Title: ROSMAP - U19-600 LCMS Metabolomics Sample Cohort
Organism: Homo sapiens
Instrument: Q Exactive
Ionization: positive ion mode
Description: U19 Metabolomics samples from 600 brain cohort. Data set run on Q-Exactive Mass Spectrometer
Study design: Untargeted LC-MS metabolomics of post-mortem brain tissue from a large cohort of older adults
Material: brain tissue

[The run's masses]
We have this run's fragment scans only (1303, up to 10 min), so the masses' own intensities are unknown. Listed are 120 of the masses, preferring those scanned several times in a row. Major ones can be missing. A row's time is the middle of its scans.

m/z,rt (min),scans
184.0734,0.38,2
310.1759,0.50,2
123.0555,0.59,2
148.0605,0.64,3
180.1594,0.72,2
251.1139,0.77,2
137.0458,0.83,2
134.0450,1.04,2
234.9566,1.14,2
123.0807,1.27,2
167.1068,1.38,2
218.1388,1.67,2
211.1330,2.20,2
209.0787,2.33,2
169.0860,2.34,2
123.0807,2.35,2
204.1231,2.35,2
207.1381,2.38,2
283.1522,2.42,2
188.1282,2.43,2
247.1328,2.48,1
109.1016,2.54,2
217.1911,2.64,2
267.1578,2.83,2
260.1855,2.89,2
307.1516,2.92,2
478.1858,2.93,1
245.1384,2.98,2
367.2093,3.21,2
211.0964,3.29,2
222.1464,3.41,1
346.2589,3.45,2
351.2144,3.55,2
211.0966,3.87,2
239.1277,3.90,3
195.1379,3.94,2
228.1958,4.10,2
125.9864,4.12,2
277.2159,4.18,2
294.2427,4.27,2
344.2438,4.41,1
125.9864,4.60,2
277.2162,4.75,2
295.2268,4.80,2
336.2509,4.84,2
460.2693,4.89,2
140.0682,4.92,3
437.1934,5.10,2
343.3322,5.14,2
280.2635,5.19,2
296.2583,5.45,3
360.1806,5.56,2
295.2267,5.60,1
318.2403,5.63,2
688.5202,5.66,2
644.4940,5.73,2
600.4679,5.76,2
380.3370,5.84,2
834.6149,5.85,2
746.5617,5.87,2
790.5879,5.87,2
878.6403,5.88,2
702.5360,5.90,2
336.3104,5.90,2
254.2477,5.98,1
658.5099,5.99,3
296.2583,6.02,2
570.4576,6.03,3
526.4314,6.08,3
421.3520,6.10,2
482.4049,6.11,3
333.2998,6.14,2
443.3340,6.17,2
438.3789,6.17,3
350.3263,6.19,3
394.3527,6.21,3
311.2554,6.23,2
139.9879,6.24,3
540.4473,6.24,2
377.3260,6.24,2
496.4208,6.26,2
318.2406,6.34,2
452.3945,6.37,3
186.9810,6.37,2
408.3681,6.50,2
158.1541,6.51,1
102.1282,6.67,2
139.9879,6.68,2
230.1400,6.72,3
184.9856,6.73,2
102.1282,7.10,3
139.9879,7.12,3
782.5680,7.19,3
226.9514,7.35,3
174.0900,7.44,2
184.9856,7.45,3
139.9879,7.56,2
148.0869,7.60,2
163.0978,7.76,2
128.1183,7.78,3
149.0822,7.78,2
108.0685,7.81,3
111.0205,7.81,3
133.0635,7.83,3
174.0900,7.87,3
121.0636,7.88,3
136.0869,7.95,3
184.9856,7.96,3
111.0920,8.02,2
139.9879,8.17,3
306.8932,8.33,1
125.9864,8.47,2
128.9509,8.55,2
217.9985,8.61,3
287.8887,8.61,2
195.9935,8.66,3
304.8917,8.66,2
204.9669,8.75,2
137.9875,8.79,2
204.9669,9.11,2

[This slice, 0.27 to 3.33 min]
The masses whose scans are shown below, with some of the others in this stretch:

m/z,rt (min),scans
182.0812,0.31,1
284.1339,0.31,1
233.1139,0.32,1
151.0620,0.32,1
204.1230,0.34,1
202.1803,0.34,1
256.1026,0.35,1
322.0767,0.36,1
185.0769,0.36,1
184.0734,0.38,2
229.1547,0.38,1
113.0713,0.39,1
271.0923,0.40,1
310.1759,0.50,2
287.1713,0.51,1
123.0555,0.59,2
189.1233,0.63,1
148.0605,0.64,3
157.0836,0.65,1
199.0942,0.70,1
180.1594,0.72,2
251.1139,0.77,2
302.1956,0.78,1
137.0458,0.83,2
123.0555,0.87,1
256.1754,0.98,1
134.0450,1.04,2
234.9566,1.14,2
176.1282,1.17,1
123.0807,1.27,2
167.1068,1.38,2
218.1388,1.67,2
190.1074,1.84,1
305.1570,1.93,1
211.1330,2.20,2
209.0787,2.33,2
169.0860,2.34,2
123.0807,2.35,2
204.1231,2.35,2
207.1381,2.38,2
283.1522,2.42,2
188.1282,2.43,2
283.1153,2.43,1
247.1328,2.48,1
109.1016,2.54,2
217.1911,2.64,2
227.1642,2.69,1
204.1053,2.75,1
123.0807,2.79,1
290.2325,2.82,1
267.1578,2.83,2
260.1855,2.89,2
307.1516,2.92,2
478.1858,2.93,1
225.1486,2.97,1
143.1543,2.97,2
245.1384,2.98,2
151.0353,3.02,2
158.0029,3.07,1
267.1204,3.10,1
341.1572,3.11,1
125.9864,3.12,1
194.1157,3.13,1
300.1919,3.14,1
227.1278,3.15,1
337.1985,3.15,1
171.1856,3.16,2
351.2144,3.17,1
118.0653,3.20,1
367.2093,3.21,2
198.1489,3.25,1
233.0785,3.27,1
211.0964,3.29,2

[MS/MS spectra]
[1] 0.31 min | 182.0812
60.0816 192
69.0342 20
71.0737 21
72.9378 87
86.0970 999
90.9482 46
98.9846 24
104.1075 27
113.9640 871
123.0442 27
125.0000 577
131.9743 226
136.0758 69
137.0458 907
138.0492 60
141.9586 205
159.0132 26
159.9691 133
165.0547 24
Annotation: Ion formula C9H12NO3+; adduct and structure open.

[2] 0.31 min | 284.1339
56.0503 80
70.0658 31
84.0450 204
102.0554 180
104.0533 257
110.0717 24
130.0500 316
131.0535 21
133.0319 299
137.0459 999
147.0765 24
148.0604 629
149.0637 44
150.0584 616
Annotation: Ion formula C10H22NO8+; adduct and structure open. Another ion of the same compound would help confirm this.

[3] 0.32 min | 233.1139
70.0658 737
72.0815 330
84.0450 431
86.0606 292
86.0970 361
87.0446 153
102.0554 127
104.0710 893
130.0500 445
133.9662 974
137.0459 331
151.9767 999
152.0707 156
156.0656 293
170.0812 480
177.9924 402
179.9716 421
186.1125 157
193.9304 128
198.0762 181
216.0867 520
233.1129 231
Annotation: Likely formula C9H16N2O5 ([M+H]+, ion C9H17N2O5+). Estimated probability 0.81. Likely class: Carboxylic acids and derivatives.
Assigned peaks:
- 70.0658 C4H8N+ (loss of C5H9NO5)
- 72.0815 C4H10N+ (loss of C5H7NO5)
- 84.0450 C4H6NO+ (loss of C5H11NO4)
- 86.0606 C4H8NO+ (loss of C5H9NO4)
- 86.0970 C5H12N+ (loss of C4H5NO5)
- 87.0446 C4H7O2+ (loss of C5H10N2O3)
- 102.0554 C4H8NO2+ (loss of C5H9NO3)
- 104.0710 C4H10NO2+ (loss of C5H7NO3)
- 130.0500 C5H8NO3+ (loss of C4H9NO2)
- 152.0707 C8H10NO2+
- 156.0656 C7H10NO3+ (loss of C2H7NO2)
- 170.0812 C8H12NO3+ (loss of CH5NO2)
- 198.0762 C9H12NO4+ (loss of H2O + NH3)
- 216.0867 C9H14NO5+ (loss of NH3)
- 233.1129 precursor

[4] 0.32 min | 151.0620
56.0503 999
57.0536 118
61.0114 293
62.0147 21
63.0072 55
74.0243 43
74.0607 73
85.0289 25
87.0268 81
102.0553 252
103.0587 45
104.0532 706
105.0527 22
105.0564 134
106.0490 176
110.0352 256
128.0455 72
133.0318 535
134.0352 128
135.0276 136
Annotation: Tentative composition C6H7N4O+. Some main peaks are unassigned, so the spectrum may be mixed.

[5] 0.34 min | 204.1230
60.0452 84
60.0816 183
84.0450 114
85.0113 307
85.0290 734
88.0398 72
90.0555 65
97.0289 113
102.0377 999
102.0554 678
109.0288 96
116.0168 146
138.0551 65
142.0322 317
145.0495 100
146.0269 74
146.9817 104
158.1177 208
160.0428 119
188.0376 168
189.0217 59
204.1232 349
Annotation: Ion formula C9H18NO4+; adduct and structure open.

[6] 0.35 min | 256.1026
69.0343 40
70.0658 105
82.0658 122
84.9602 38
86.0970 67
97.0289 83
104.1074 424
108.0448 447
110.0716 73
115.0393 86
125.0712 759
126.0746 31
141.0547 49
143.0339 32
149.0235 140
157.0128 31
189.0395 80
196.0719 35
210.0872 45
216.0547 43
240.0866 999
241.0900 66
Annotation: Ion formula C8H18NO8+; adduct and structure open. A better scan would help confirm this. Some main peaks are unassigned, so the spectrum may be mixed.

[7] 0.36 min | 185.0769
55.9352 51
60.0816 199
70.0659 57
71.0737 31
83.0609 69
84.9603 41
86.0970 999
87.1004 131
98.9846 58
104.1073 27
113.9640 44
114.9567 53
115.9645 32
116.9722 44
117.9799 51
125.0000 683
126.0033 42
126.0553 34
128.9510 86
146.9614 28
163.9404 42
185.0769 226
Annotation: Ion formula C5H15NO4P+; adduct and structure open. Estimated probability 0.98. Likely class: Organonitrogen compounds. What was isolated is the M+1 isotope of that ion.

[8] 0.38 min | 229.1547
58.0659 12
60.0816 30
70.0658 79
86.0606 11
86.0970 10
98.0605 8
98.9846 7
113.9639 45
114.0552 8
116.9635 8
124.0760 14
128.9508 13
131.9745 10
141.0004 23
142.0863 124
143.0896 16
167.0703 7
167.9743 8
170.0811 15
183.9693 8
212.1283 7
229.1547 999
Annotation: Tentatively Tmap, CC(C(=O)N1CCCC1C(=O)[O-])[N+](C)(C)C (C11H21N2O3, [M]+). Estimated probability 0.66. Likely class: Carboxylic acids and derivatives.
Possible structures for C11H20N2O3 [M]+ (probability):
- Tmap, CC(C(=O)N1CCCC1C(=O)[O-])[N+](C)(C)C (66%)
- not listed (34%)
Assigned peaks:
- 58.0659 C3H8N+ (loss of C8H13NO3)
- 60.0816 C3H10N+ (loss of C8H11NO3)
- 70.0658 C4H8N+ (loss of C7H13NO3)
- 86.0606 C4H8NO+ (loss of C7H13NO2)
- 86.0970 C5H12N+ (loss of C6H9NO3)
- 98.0605 C5H8NO+ (loss of C6H13NO2)
- 114.0552 C5H8NO2+ (loss of C6H13NO)
- 124.0760 C7H10NO+ (loss of C4H11NO2)
- 142.0863 C7H12NO2+ (loss of C4H9NO)
- 170.0811 C8H12NO3+ (loss of C3H9N)
- 212.1283 C11H18NO3+ (loss of NH3)
- 229.1547 precursor

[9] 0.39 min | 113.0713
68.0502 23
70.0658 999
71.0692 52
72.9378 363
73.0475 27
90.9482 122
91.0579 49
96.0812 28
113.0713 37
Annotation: Tentative composition C5H9N2O+. Estimated probability 0.70.
Possible structures for C5H8N2O [M+H]+ (probability):
- 4,5-dimethyl-1,5-dihydroimidazol-2-one, CC1=NC(=O)NC1C (32%)
- 4-methyl-3,4-dihydro-1H-pyrimidin-2-one, CC1C=CNC(=O)N1 (3%)
- not listed (65%)
Assigned peaks:
- 70.0658 C4H8N+ (loss of HNCO)
- 113.0713 precursor

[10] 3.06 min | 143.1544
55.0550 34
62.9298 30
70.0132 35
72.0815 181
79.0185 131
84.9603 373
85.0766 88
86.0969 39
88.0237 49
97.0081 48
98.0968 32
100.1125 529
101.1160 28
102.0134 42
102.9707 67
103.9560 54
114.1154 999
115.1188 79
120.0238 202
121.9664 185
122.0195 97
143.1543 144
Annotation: Likely formula C8H18N2 ([M+H]+, ion C8H19N2+). Estimated probability 0.73.
Assigned peaks:
- 72.0815 C4H10N+ (loss of C4H9N)
- 85.0766 C4H9N2+ (loss of C4H10)
- 100.1125 C6H14N+ (loss of C2H5N)
- 143.1543 precursor

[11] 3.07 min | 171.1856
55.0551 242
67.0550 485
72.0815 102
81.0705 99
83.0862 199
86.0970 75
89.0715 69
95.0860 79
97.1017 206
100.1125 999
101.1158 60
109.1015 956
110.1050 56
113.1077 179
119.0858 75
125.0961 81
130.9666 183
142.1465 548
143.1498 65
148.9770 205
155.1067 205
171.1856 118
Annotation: Likely formula C10H22N2 ([M+H]+, ion C10H23N2+). Estimated probability 0.84.
Assigned peaks:
- 55.0551 C4H7+ (loss of C6H16N2)
- 67.0550 C5H7+
- 72.0815 C4H10N+ (loss of C6H13N)
- 81.0705 C6H9+
- 83.0862 C6H11+ (loss of C4H12N2)
- 86.0970 C5H12N+ (loss of C5H11N)
- 97.1017 C7H13+ (loss of C3H10N2)
- 100.1125 C6H14N+ (loss of C4H9N)
- 113.1077 C6H13N2+ (loss of C4H10)
- 171.1856 precursor

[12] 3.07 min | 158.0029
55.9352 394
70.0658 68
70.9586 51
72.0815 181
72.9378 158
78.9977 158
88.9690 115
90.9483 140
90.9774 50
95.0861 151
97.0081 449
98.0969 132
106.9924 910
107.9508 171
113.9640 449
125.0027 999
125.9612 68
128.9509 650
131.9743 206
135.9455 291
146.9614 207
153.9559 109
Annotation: Reads as iron adduct ion (FeC5H10O2+). A better scan would help confirm this. Estimated probability 0.95.

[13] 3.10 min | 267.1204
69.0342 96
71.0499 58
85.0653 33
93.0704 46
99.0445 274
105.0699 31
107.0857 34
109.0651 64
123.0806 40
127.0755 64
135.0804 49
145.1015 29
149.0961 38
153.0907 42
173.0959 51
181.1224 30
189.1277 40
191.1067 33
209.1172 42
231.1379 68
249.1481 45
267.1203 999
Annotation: Tentative composition C12H20NaO5+. Estimated probability 0.56.
Assigned peaks:
- 69.0342 C4H5O+ (loss of C8H15NaO4)
- 71.0499 C4H7O+ (loss of C8H13NaO4)
- 85.0653 C5H9O+ (loss of C7H11NaO4)
- 93.0704 C7H9+ (loss of C5H11NaO5)
- 99.0445 C5H7O2+ (loss of C7H13NaO3)
- 105.0699 C8H9+
- 107.0857 C8H11+ (loss of C4H9NaO5)
- 109.0651 C7H9O+ (loss of C5H11NaO4)
- 123.0806 C8H11O+ (loss of C4H9NaO4)
- 127.0755 C7H11O2+ (loss of C5H9NaO3)
- 135.0804 C9H11O+
- 145.1015 C11H13+
- 149.0961 C10H13O+
- 153.0907 C9H13O2+ (loss of C3H7NaO3)
- 173.0959 C12H13O+
- 181.1224 C11H17O2+ (loss of CH3NaO3)
- 191.1067 C12H15O2+
- 209.1172 C12H17O3+
- 267.1203 precursor

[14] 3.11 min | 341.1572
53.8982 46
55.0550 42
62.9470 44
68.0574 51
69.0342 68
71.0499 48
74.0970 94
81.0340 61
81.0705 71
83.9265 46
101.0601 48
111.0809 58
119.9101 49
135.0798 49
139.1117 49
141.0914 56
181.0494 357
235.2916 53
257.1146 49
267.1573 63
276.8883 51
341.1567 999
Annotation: Tentatively the lipid MG 12:2;O3 (C15H26O7, [M+Na]+). Another ion of the same compound would help confirm this. Estimated probability 0.68.
Assigned peaks:
- 55.0550 C4H7+
- 69.0342 C4H5O+
- 71.0499 C4H7O+
- 81.0340 C5H5O+
- 81.0705 C6H9+
- 101.0601 C5H9O2+
- 111.0809 C7H11O+
- 135.0798 C9H11O+
- 139.1117 C9H15O+
- 141.0914 C8H13O2+
- 181.0494 C9H9O4+
- 267.1573 C13H24NaO4+ (loss of C2H2O3)
- 341.1567 precursor

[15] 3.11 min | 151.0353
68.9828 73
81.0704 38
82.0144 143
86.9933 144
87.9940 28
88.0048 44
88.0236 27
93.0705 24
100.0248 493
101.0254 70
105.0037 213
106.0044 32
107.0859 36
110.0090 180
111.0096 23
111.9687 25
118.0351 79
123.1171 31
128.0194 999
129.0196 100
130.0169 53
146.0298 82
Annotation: Reads as magnesium adduct ion (MgC5H7N2O2+). Estimated probability 0.79.

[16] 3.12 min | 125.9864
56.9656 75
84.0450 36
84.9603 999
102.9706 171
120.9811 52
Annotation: Reads as calcium adduct ion (CaC3H4NO2+). Estimated probability 0.65.

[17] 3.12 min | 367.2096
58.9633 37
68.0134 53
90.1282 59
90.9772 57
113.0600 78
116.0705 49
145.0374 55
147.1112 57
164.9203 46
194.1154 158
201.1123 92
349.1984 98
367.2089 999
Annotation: Tentative composition C18H32NaO6+. A better scan would help confirm this.

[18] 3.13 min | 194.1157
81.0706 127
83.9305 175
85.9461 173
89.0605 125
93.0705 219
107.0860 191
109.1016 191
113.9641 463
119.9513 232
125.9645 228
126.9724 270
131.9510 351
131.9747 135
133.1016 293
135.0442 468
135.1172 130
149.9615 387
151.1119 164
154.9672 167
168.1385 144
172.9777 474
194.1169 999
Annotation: Likely inorganic or metal-containing ion. A better scan would help confirm this. Estimated probability 0.78.

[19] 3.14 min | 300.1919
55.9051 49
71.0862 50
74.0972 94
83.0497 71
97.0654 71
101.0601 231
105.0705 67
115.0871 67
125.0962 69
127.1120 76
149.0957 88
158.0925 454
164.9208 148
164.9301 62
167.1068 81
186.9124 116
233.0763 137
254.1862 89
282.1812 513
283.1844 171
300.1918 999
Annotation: Tentative composition C14H26N3O4+. Estimated probability 0.77.
Assigned peaks:
- 71.0862 C5H11+
- 74.0972 C4H12N+
- 83.0497 C5H7O+
- 97.0654 C6H9O+
- 101.0601 C5H9O2+ (loss of C9H17N3O2)
- 105.0705 C8H9+ (loss of C6H17N3O4)
- 115.0871 C5H11N2O+ (loss of C9H15NO3)
- 125.0962 C8H13O+ (loss of C6H13N3O3)
- 127.1120 C8H15O+ (loss of C6H11N3O3)
- 149.0957 C10H13O+ (loss of C4H13N3O3)
- 158.0925 C6H12N3O2+ (loss of C8H14O2)
- 167.1068 C10H15O2+ (loss of C4H11N3O2)
- 254.1862 C13H24N3O2+ (loss of CH2O2)
- 282.1812 C14H24N3O3+ (loss of H2O)
- 300.1918 precursor

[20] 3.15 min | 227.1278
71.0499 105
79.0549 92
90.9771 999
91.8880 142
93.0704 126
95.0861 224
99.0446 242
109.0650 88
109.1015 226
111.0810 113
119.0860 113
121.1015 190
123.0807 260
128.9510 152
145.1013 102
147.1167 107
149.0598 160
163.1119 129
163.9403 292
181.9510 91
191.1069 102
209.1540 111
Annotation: Tentative composition C12H19O4+. Estimated probability 0.81.
Assigned peaks:
- 71.0499 C4H7O+ (loss of C8H12O3)
- 79.0549 C6H7+ (loss of C6H12O4)
- 93.0704 C7H9+ (loss of C5H10O4)
- 95.0861 C7H11+ (loss of C5H8O4)
- 99.0446 C5H7O2+ (loss of C7H12O2)
- 109.0650 C7H9O+ (loss of C5H10O3)
- 109.1015 C8H13+ (loss of C4H6O4)
- 111.0810 C7H11O+ (loss of C5H8O3)
- 119.0860 C9H11+ (loss of C3H8O4)
- 121.1015 C9H13+ (loss of C3H6O4)
- 123.0807 C8H11O+ (loss of C4H8O3)
- 145.1013 C11H13+
- 147.1167 C11H15+ (loss of CH4O4)
- 149.0598 C9H9O2+
- 163.1119 C11H15O+ (loss of CH2O2 + H2O)
- 191.1069 C12H15O2+ (loss of 2 H2O)

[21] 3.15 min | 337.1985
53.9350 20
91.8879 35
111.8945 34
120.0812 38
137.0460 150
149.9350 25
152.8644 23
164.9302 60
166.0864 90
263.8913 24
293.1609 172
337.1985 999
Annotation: Low-mass fragments fit 137.0460 C5H5N4O+, 120.0812 C8H10N+. Often a marker: 120.0812 (phenylalanine immonium); isomers are possible. Candidate ion formulas, none certain: C15H25N6O3+, score 0.23. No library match.

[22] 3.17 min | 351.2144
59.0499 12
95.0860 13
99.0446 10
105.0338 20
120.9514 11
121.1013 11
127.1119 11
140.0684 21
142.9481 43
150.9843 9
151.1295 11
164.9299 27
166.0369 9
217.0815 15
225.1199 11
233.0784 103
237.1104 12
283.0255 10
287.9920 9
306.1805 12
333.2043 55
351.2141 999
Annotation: Tentative composition C18H32NaO5+. A better scan would help confirm this.

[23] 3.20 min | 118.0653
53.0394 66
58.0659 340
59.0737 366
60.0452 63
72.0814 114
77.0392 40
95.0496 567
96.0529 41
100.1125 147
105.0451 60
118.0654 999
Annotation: Ion formula C8H8N+; adduct and structure open.

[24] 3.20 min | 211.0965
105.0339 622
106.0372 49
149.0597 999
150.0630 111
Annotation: [M+H]+ of C11H14O4, probably 2-(2-Hydroxyethoxy)ethyl benzoate, O=C(OCCOCCO)c1ccccc1. Estimated probability 0.76. Likely class: Benzene and substituted derivatives.
Possible structures for C11H14O4 [M+H]+ (probability):
- 2-(2-Hydroxyethoxy)ethyl benzoate, O=C(OCCOCCO)c1ccccc1 (76%)
- not listed (24%)
Assigned peaks:
- 105.0339 C7H5O+ benzoyl
- 149.0597 C9H9O2+ (piece *CCOC(=O)c1ccccc1)

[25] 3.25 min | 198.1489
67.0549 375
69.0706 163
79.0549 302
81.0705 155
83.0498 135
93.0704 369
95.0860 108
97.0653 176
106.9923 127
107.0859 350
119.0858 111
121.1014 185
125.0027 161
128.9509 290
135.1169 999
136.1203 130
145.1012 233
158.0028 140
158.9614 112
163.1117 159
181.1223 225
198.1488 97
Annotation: Tentative composition C11H20NO2+. Estimated probability 0.88.
Assigned peaks:
- 67.0549 C5H7+ (loss of C6H13NO2)
- 69.0706 C5H9+ (loss of C6H11NO2)
- 79.0549 C6H7+ (loss of C5H13NO2)
- 81.0705 C6H9+ (loss of C5H11NO2)
- 83.0498 C5H7O+ (loss of C6H13NO)
- 93.0704 C7H9+ (loss of C4H11NO2)
- 95.0860 C7H11+ (loss of C4H9NO2)
- 97.0653 C6H9O+ (loss of C5H11NO)
- 107.0859 C8H11+ (loss of C3H9NO2)
- 119.0858 C9H11+
- 121.1014 C9H13+ (loss of C2H7NO2)
- 135.1169 C10H15+ (loss of CH5NO2)
- 145.1012 C11H13+ (loss of 2 H2O + NH3)
- 163.1117 C11H15O+ (loss of H2O + NH3)
- 181.1223 C11H17O2+ (loss of NH3)
- 198.1488 precursor

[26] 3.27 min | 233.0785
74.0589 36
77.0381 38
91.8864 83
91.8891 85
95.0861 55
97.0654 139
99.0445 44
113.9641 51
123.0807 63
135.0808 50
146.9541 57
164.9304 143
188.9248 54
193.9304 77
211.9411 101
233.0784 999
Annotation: Appears at about the same time as scan 24, and together they fit one molecule, C11H14O4, as [M+H]+ there and [M+Na]+ here. That would make the ion C11H14NaO4+.

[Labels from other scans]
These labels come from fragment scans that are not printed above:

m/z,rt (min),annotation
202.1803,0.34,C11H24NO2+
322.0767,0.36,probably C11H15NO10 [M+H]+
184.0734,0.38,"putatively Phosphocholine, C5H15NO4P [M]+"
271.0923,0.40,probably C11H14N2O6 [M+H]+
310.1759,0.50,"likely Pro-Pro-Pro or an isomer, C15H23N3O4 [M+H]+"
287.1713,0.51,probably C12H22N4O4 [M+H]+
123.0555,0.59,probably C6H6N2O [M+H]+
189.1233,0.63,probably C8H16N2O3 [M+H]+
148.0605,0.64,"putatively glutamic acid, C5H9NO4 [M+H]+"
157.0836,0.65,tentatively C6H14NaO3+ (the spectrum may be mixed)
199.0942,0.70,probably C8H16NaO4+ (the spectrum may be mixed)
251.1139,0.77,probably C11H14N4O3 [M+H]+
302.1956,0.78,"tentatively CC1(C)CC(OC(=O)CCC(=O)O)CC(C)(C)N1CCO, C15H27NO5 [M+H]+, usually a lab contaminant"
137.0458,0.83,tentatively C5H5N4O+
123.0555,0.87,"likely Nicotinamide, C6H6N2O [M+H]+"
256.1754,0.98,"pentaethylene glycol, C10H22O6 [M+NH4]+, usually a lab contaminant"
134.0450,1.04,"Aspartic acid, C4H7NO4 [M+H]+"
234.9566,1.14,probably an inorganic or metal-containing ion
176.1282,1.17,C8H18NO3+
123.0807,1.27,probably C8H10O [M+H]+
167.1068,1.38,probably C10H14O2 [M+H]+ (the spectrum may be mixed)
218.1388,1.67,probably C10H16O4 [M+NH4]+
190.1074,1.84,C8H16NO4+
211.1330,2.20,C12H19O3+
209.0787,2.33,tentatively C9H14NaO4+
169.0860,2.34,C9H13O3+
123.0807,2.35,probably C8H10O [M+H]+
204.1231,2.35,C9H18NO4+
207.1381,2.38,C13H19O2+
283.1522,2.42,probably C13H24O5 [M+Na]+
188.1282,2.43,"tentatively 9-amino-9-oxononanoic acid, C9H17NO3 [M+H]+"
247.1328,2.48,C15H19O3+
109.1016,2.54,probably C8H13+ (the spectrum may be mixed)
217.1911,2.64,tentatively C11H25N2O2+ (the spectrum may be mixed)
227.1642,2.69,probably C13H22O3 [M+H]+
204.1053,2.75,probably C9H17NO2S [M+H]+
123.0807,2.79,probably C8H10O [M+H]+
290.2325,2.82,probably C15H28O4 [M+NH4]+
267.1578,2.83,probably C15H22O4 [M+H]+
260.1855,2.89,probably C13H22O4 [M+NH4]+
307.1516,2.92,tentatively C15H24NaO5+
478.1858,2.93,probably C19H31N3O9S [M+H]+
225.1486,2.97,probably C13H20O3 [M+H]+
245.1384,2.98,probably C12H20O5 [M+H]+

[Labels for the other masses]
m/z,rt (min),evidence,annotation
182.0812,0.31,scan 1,probably C9H12NO3+
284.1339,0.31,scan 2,probably C10H22NO8+
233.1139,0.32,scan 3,probably C9H16N2O5 [M+H]+
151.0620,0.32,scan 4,tentatively C6H7N4O+ (the spectrum may be mixed)
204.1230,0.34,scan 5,probably C9H18NO4+
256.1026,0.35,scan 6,probably C8H18NO8+ (the spectrum may be mixed)
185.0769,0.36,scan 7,perhaps an isotope peak of C5H15NO4P+
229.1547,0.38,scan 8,"tentatively Tmap, C11H21N2O3 [M]+"
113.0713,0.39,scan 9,tentatively C5H9N2O+
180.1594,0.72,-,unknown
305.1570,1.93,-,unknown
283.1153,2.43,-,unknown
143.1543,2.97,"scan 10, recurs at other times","probably C8H18N2 [M+H]+ (perhaps background, or a peak's tail)"
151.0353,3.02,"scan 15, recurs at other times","probably a magnesium adduct ion (perhaps background, or a peak's tail)"
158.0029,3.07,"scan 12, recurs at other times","probably an iron adduct ion (perhaps background, or a peak's tail)"
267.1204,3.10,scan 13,tentatively C12H20NaO5+
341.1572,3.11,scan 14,"tentatively MG 12:2;O3, C15H26O7 [M+Na]+"
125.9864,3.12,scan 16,probably a calcium adduct ion
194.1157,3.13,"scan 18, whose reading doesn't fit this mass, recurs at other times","unknown (perhaps background, or a peak's tail)"
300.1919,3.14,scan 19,tentatively C14H26N3O4+
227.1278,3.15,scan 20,tentatively C12H19O4+
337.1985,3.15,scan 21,unknown
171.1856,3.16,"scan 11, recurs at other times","probably C10H22N2 [M+H]+ (perhaps background, or a peak's tail)"
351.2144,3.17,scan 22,tentatively C18H32NaO5+
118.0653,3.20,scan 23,probably C8H8N+
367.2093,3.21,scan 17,tentatively C18H32NaO6+
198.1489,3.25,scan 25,tentatively C11H20NO2+
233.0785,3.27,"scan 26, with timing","probably [M+Na]+ of the molecule that gives 211.0964 (likely 2-(2-Hydroxyethoxy)ethyl benzoate), usually a lab contaminant"
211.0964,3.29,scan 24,"likely 2-(2-Hydroxyethoxy)ethyl benzoate, C11H14O4 [M+H]+, usually a lab contaminant"

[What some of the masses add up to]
- At 3.29 min, 2 masses probably come from one molecule, likely 2-(2-Hydroxyethoxy)ethyl benzoate (C11H14O4), usually a lab contaminant: 211.0964 [M+H]+ and 233.0785 [M+Na]+.